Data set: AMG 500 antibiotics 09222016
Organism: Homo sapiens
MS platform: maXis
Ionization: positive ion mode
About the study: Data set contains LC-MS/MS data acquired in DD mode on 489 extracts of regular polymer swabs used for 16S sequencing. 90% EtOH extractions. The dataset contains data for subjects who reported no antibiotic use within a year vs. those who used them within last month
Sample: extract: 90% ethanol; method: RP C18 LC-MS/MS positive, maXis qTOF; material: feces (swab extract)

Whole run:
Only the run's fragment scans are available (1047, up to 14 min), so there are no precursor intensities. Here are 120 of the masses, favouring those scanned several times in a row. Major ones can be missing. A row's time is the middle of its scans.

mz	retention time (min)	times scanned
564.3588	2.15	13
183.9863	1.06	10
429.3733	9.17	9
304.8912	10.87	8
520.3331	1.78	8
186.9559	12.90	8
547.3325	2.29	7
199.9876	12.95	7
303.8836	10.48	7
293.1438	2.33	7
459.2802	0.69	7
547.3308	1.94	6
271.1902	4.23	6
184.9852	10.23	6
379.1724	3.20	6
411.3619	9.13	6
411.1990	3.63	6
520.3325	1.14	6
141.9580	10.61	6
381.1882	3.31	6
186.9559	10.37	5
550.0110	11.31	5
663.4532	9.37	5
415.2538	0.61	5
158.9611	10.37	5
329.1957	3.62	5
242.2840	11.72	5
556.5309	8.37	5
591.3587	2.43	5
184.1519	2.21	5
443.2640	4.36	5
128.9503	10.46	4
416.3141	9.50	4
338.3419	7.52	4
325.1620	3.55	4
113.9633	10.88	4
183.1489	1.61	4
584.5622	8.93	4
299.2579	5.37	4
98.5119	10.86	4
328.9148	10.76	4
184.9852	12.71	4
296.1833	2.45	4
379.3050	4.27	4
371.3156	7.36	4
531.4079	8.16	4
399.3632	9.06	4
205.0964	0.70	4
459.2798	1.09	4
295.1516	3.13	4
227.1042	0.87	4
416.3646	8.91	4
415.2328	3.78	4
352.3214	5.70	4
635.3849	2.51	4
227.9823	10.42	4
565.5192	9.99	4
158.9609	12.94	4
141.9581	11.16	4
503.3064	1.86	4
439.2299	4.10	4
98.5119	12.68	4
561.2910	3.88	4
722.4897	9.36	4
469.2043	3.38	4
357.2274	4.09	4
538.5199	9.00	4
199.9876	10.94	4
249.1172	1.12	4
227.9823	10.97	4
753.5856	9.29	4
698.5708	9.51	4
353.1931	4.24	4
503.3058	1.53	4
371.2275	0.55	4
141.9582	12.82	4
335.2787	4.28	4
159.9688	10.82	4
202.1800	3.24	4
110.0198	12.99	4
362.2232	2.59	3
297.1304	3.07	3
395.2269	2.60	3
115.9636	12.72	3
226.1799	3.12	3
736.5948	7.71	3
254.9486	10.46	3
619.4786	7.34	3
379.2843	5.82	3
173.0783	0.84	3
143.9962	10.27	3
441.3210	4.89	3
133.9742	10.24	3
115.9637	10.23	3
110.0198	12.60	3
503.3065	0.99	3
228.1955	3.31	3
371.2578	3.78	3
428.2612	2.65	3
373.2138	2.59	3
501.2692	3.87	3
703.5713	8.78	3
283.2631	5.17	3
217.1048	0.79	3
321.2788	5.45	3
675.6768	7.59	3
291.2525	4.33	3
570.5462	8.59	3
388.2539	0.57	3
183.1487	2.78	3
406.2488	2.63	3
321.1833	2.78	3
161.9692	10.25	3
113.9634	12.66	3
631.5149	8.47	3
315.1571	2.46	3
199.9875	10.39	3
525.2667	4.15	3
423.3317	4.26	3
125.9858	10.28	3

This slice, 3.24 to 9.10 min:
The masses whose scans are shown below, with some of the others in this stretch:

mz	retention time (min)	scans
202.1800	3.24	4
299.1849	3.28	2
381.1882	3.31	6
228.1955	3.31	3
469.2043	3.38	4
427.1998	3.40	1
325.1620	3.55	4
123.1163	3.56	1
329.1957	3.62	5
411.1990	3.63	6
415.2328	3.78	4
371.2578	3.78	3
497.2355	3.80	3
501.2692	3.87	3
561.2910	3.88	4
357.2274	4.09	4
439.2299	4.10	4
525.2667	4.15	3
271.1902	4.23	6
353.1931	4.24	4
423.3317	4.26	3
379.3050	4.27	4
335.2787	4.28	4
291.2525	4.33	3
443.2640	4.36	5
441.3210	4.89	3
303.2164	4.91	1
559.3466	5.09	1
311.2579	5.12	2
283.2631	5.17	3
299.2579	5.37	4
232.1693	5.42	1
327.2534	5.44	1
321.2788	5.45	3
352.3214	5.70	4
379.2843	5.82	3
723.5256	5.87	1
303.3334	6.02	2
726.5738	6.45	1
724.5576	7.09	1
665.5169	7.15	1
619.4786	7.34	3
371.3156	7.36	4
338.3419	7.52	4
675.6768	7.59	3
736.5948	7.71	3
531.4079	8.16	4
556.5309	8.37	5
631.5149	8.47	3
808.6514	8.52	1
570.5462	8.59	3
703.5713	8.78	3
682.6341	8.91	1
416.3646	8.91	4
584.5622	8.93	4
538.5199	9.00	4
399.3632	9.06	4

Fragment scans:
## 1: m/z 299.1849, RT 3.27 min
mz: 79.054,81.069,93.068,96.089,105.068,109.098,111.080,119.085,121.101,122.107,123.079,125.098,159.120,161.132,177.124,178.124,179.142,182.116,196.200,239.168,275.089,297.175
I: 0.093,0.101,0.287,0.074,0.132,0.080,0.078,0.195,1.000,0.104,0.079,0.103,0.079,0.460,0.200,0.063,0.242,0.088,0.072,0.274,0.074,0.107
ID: Ion formula C16H27O5+; adduct and structure open. Estimated probability 0.96.
Assigned peaks:
79.054 C6H7+
81.069 C6H9+
111.080 C7H11O+
119.085 C9H11+
121.101 C9H13+
123.079 C8H11O+
161.132 C12H17+
179.142 C12H19O+

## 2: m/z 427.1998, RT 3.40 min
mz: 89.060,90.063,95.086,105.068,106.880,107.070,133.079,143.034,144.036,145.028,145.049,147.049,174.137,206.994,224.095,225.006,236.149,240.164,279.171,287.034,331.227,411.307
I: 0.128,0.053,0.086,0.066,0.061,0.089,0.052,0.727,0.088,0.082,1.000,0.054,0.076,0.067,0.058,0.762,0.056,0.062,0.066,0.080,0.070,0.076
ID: Likely formula C18H34O9S ([M+H]+, ion C18H35O9S+). Estimated probability 0.90. Class: Fatty Acyls.
Assigned peaks:
89.060 C4H9O2+
95.086 C7H11+
107.070 C4H11O3+
143.034 C6H7O4+
145.028 C9H5O2+
145.049 C6H9O4+
206.994 C6H7O6S+
225.006 C6H9O7S+
Structure candidates for C18H34O9S [M+H]+, most likely first:
0.09 CCCCCCCCCCOCCOCCOC(=O)CC(C(=O)O)S(=O)(=O)O (in silico)
0.07 CCCCCCCCCCOCCOCCOC(=O)C(CC(=O)O)S(=O)(=O)O (in silico)
0.84 none of these

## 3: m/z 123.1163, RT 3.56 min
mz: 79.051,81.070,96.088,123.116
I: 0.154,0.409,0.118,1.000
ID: Ion formula probably C9H15+. A better scan would help confirm this. Estimated probability 0.89.
Assigned peaks:
81.070 C6H9+ (C3H6 lost)
123.116 precursor

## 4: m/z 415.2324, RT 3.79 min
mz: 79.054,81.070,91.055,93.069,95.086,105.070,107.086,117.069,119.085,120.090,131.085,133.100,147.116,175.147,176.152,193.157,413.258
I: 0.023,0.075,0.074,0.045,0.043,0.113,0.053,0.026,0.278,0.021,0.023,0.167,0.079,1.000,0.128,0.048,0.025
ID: Likely formula C21H34O8 ([M+H]+, ion C21H35O8+). Estimated probability 0.90.
Assigned peaks:
81.070 C6H9+
91.055 C7H7+
93.069 C7H9+
95.086 C7H11+
105.070 C8H9+
107.086 C8H11+
119.085 C9H11+
133.100 C10H13+
147.116 C11H15+
175.147 C13H19+
193.157 C13H21O+
Structure candidates for C21H34O8 [M+H]+, most likely first:
0.11 CC(=O)OC(C)C=CC1=C(C)CC(OC2OC(CO)C(O)C(O)C2O)CC1(C)C (in silico)
0.89 none of these

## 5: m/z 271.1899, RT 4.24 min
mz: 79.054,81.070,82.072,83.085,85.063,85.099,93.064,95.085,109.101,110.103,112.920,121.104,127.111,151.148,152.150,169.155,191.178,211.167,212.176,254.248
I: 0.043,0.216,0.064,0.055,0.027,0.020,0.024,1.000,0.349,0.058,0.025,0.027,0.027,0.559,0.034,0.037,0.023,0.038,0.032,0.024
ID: Likely formula C15H26O4 ([M+H]+, ion C15H27O4+). Estimated probability 0.91.
Assigned peaks:
79.054 C6H7+
81.070 C6H9+
83.085 C6H11+
95.085 C7H11+
109.101 C8H13+
151.148 C11H19+
Structure candidates for C15H26O4 [M+H]+, most likely first:
0.08 [(Z)-2-acetyloxyundec-5-enyl] acetate, CCCCCC=CCCC(COC(C)=O)OC(C)=O
0.04 CC(=O)OCCC1C(C)(C)CCCC1(C)OC(C)=O
0.03 CCCCCC=CCC(CCOC(C)=O)OC(C)=O (in silico)
0.85 none of these

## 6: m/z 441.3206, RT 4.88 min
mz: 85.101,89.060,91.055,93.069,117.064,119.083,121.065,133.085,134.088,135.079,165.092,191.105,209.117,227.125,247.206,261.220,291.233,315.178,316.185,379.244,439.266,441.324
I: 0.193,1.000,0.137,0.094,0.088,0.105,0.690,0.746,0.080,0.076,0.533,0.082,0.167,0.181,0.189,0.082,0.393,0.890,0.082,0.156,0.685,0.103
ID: Likely formula C25H44O6 ([M+H]+, ion C25H45O6+). Estimated probability 0.94. Class: Benzene and substituted derivatives.
Assigned peaks:
85.101 C6H13+
91.055 C7H7+
93.069 C7H9+
121.065 C8H9O+
165.092 C10H13O2+
191.105 C12H15O2+
209.117 C12H17O3+
247.206 C17H27O+
261.220 C18H29O+
291.233 C19H31O2+
315.178 C16H27O6+
441.324 precursor
Structure candidates for C25H44O6 [M+H]+, most likely first:
0.23 CCCCCCC(C)(C)c1ccc(OCCOCCOCCOCCOCCO)cc1
0.22 CCCCCCCCCc1ccc(OCCOCCOCCOCCOCCO)cc1
0.55 none of these

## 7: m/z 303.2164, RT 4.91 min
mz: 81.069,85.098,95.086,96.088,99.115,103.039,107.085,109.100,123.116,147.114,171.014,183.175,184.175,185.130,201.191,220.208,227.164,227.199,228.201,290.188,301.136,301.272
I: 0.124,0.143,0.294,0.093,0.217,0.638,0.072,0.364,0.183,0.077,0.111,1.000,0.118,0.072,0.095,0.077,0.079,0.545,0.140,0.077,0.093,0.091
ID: Likely formula C16H30O5 ([M+H]+, ion C16H31O5+). Estimated probability 0.95. Class: Fatty Acyls.
Assigned peaks:
81.069 C6H9+
95.086 C7H11+
103.039 C4H7O3+
107.085 C8H11+
109.100 C8H13+
123.116 C9H15+
183.175 C12H23O+
227.164 C13H23O3+ (C3H8O2 lost)
227.199 C14H27O2+ (C2H4O3 lost)
Structure candidates for C16H30O5 [M+H]+, most likely first:
0.18 2-(2-dodecanoyloxyethoxy)acetic acid, CCCCCCCCCCCC(=O)OCCOCC(=O)O
0.82 none of these

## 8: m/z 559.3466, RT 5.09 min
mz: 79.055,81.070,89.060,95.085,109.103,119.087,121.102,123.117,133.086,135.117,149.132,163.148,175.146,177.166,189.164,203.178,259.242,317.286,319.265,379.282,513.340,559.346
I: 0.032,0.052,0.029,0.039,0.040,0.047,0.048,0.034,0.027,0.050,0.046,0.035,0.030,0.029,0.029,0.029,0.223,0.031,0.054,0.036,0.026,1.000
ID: Mass differences fit CH2O2 to 513.340, C6H12O6 to 379.282. By mass alone: 163.148 C12H19+, 149.132 C11H17+, 135.117 C10H15+, 133.086 C6H13O3+, 123.117 C9H15+, 121.102 C9H13+, 95.085 C7H11+, 89.060 C4H9O2+, 81.070 C6H9+, 79.055 C6H7+. No confident formula. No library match.

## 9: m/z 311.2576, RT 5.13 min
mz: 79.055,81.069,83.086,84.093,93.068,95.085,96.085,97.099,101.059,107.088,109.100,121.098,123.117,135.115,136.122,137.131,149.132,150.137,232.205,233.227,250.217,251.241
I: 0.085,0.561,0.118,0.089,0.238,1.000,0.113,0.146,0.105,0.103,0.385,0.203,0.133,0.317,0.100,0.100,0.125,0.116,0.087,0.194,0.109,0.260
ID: Ion formula C19H35O3+; adduct and structure open. Estimated probability 1.00. Class: Fatty Acyls.
Assigned peaks:
79.055 C6H7+
81.069 C6H9+
83.086 C6H11+
95.085 C7H11+
101.059 C5H9O2+
109.100 C8H13+
123.117 C9H15+
137.131 C10H17+
149.132 C11H17+
233.227 C17H29+ (C2H6O3 lost)

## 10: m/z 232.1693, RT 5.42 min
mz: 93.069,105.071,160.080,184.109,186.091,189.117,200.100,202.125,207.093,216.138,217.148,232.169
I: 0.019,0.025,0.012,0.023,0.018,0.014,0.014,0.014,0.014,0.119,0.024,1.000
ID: Ion formula probably C15H22NO+.

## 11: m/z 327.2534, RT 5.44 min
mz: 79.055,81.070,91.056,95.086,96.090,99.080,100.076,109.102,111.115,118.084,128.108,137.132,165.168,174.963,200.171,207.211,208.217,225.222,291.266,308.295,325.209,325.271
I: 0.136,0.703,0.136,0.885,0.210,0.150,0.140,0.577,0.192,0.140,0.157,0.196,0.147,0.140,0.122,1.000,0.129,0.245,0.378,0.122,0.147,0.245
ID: Ion formula C19H35O4+; adduct and structure open. Estimated probability 0.96.
Assigned peaks:
79.055 C6H7+
81.070 C6H9+
95.086 C7H11+
99.080 C6H11O+
109.102 C8H13+
137.132 C10H17+
207.211 C15H27+

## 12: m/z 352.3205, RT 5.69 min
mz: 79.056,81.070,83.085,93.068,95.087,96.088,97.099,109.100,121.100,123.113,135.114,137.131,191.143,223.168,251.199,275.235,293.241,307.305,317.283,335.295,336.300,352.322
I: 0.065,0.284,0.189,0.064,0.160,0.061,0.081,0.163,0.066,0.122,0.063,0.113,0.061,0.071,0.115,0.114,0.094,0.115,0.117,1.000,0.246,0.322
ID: Ion formula probably C22H42NO2+. Estimated probability 0.66.
Assigned peaks:
81.070 C6H9+
83.085 C6H11+
109.100 C8H13+
137.131 C10H17+
191.143 C13H19O+
223.168 C14H23O2+
251.199 C16H27O2+
275.235 C19H31O+
317.283 C22H37O+ (H2O + NH3 lost)
335.295 C22H39O2+ (NH3 lost)
352.322 precursor

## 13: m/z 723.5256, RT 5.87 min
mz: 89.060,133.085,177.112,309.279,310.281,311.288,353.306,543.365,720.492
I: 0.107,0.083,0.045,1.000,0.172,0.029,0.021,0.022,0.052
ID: Likely formula C38H74O12 ([M+H]+, ion C38H75O12+). Estimated probability 0.94.
Assigned peaks:
89.060 C4H9O2+
133.085 C6H13O3+
177.112 C8H17O4+
309.279 C20H37O2+
Structure candidates for C38H74O12 [M+H]+, most likely first:
0.19 CCCCCCCCC=CCCCCCCCC(=O)OCCOCCOCCOCCOCCOCCOCCOCCOCCOCCO (in silico)
0.81 none of these

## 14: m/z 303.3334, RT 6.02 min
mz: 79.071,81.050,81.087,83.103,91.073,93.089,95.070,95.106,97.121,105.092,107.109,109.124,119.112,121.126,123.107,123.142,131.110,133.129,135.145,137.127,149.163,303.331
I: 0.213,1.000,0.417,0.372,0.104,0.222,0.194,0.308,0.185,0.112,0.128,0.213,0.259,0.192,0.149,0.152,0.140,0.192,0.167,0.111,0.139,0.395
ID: No confident formula. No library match.

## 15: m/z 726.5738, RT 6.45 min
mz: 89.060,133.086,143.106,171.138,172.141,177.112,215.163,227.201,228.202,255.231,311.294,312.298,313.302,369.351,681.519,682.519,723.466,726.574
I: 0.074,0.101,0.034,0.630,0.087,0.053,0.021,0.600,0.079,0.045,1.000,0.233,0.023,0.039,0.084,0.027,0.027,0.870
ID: Likely formula C38H76O11 ([M+NH4]+, ion C38H80NO11+). Estimated probability 0.97. Class: Fatty Acyls.
Assigned peaks:
171.138 C10H19O2+
227.201 C14H27O2+
255.231 C16H31O2+
311.294 C20H39O2+
726.574 precursor
Structure candidates for C38H76O11 [M+NH4]+, most likely first:
0.49 CCCCCCCCCCCCCCCCCC(=O)OCCOCCOCCOCCOCCOCCOCCOCCOCCOCC
0.10 CCCCCCCCCCCCOCCOCCOCCOCCOCCOCCOCCOCCOCCOC(=O)CCCCCCC
0.09 CCCCCCCCC=CCCCCCCCCOCCOCCOCCOCCOCCOCCOCCOCCOCCOCCO
0.03 CCCCCCCCCCCC(=O)OCCOCCOCCOCCOCCOCCOCCOCCOCCOCCCCCCCC
0.29 none of these

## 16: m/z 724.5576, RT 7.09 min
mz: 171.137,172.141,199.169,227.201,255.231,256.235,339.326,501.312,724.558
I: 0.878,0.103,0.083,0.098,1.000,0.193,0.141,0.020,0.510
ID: Likely formula C38H74O11 ([M+NH4]+, ion C38H78NO11+). Estimated probability 0.96. Class: Glycerolipids.
Assigned peaks:
171.137 C10H19O2+
199.169 C12H23O2+
227.201 C14H27O2+
255.231 C16H31O2+
339.326 C22H43O2+
724.558 precursor
Structure candidates for C38H74O11 [M+NH4]+, most likely first:
0.18 CCCCCCCCCCCCCC(=O)OCCOCCOCCOCCOCCOCCOCCOCCOC(=O)CCCCCCC (in silico)
0.04 CCCCCCCCCCCC(=O)OCCOCCOCCOCCOCCOCCOCCOCCOC(=O)CCCCCCCCC
0.78 none of these

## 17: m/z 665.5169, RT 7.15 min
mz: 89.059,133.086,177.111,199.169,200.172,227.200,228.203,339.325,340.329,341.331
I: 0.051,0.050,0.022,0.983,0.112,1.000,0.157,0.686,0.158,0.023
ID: Ion formula C36H73O10+; adduct and structure open. Estimated probability 0.92.
Assigned peaks:
199.169 C12H23O2+
227.200 C14H27O2+
339.325 C22H43O2+

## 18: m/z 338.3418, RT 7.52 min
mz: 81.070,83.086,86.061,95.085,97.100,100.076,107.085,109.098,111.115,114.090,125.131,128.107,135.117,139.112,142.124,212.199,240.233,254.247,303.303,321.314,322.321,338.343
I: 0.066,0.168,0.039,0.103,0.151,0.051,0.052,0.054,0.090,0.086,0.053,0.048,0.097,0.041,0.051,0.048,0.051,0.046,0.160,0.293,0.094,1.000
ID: Ion formula C22H44NO+; adduct and structure open. Estimated probability 1.00. Class: Fatty Acyls.
Assigned peaks:
81.070 C6H9+
83.086 C6H11+
86.061 C4H8NO+
95.085 C7H11+
97.100 C7H13+
100.076 C5H10NO+
107.085 C8H11+
125.131 C9H17+
128.107 C7H14NO+
135.117 C10H15+
139.112 C9H15O+
212.199 C13H26NO+
240.233 C15H30NO+ (C7H14 lost)
254.247 C16H32NO+ (C6H12 lost)
303.303 C22H39+ (H2O + NH3 lost)
321.314 C22H41O+ (NH3 lost)
338.343 precursor

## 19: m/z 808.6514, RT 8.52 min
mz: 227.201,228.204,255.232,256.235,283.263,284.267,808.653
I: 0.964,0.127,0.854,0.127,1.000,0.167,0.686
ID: Tentatively CCCCCCCCCCCCCCCC(=O)OCCOCCOCCOCCOCCOCCOCCOCCOC(=O)CCCCCCCCCCC or a related isomer (C44H86O11, [M+NH4]+). Estimated probability 0.55. Class: Glycerolipids.
Assigned peaks:
227.201 C14H27O2+
255.232 C16H31O2+
283.263 C18H35O2+
808.653 precursor

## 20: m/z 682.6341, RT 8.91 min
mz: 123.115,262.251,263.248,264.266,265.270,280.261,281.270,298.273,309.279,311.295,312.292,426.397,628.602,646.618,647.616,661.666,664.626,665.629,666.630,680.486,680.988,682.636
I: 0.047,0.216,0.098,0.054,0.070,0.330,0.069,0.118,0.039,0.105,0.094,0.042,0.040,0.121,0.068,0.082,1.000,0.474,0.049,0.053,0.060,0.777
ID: Likely formula C42H83NO5 ([M+H]+, ion C42H84NO5+). Estimated probability 0.95. Class: Sphingolipids.
Assigned peaks:
262.251 C18H32N+
280.261 C18H34NO+
298.273 C18H36NO2+
311.295 C20H39O2+
664.626 C42H82NO4+ (H2O lost)
682.636 precursor

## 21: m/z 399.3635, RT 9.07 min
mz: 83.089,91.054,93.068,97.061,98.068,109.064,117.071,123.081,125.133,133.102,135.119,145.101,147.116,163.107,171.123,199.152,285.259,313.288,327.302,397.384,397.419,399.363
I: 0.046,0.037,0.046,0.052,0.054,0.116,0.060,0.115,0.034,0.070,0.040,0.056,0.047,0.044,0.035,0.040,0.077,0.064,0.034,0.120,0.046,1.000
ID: Ion formula probably C28H47O+.

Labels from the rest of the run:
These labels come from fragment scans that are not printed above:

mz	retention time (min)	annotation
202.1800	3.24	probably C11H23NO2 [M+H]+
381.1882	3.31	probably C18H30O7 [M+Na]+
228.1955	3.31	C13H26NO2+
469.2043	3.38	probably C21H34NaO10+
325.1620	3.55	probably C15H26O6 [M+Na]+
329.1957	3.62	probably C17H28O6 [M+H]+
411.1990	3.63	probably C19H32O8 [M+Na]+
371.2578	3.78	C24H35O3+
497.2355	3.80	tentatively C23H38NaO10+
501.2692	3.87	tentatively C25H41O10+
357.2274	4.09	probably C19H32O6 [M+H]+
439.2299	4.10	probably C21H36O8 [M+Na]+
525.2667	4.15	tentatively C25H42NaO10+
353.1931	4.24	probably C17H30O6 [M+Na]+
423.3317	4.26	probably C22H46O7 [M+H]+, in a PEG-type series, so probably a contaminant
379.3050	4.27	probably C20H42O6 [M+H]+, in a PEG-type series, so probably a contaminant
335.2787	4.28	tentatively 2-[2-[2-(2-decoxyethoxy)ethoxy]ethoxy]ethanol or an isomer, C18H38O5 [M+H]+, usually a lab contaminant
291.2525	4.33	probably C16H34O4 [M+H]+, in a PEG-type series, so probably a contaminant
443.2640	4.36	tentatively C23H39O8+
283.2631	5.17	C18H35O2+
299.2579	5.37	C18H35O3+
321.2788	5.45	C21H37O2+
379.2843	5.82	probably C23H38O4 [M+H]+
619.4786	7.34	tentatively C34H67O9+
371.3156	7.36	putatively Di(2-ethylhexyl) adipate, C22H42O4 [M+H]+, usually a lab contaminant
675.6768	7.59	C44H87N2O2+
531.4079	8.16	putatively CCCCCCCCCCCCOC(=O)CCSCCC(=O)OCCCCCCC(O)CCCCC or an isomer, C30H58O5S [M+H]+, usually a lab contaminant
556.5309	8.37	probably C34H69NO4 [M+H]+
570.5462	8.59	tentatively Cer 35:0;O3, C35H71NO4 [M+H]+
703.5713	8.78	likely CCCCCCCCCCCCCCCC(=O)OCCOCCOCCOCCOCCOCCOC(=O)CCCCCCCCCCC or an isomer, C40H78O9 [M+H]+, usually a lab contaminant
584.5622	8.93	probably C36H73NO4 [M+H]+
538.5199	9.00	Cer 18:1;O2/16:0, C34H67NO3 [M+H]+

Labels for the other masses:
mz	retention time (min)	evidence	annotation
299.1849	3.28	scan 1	C16H27O5+
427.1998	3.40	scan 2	probably C18H34O9S [M+H]+
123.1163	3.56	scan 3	tentatively C9H15+
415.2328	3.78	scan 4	probably C21H34O8 [M+H]+
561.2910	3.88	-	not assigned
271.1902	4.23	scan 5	probably C15H26O4 [M+H]+
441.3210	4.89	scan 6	probably C25H44O6 [M+H]+
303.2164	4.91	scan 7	probably C16H30O5 [M+H]+
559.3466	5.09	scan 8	not assigned
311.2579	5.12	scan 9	C19H35O3+
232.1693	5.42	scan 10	tentatively C15H22NO+
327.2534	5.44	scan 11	C19H35O4+
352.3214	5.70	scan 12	tentatively C22H42NO2+
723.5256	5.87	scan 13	probably C38H74O12 [M+H]+
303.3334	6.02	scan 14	not assigned
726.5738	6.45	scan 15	probably C38H76O11 [M+NH4]+
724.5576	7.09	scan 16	probably C38H74O11 [M+NH4]+
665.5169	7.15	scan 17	C36H73O10+
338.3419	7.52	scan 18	C22H44NO+
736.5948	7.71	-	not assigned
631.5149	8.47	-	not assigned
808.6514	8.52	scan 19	tentatively CCCCCCCCCCCCCCCC(=O)OCCOCCOCCOCCOCCOCCOCCOCCOC(=O)CCCCCCCCCCC or an isomer, C44H86O11 [M+NH4]+, usually a lab contaminant
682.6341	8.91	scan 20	probably C42H83NO5 [M+H]+
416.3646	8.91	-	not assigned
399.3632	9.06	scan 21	tentatively C28H47O+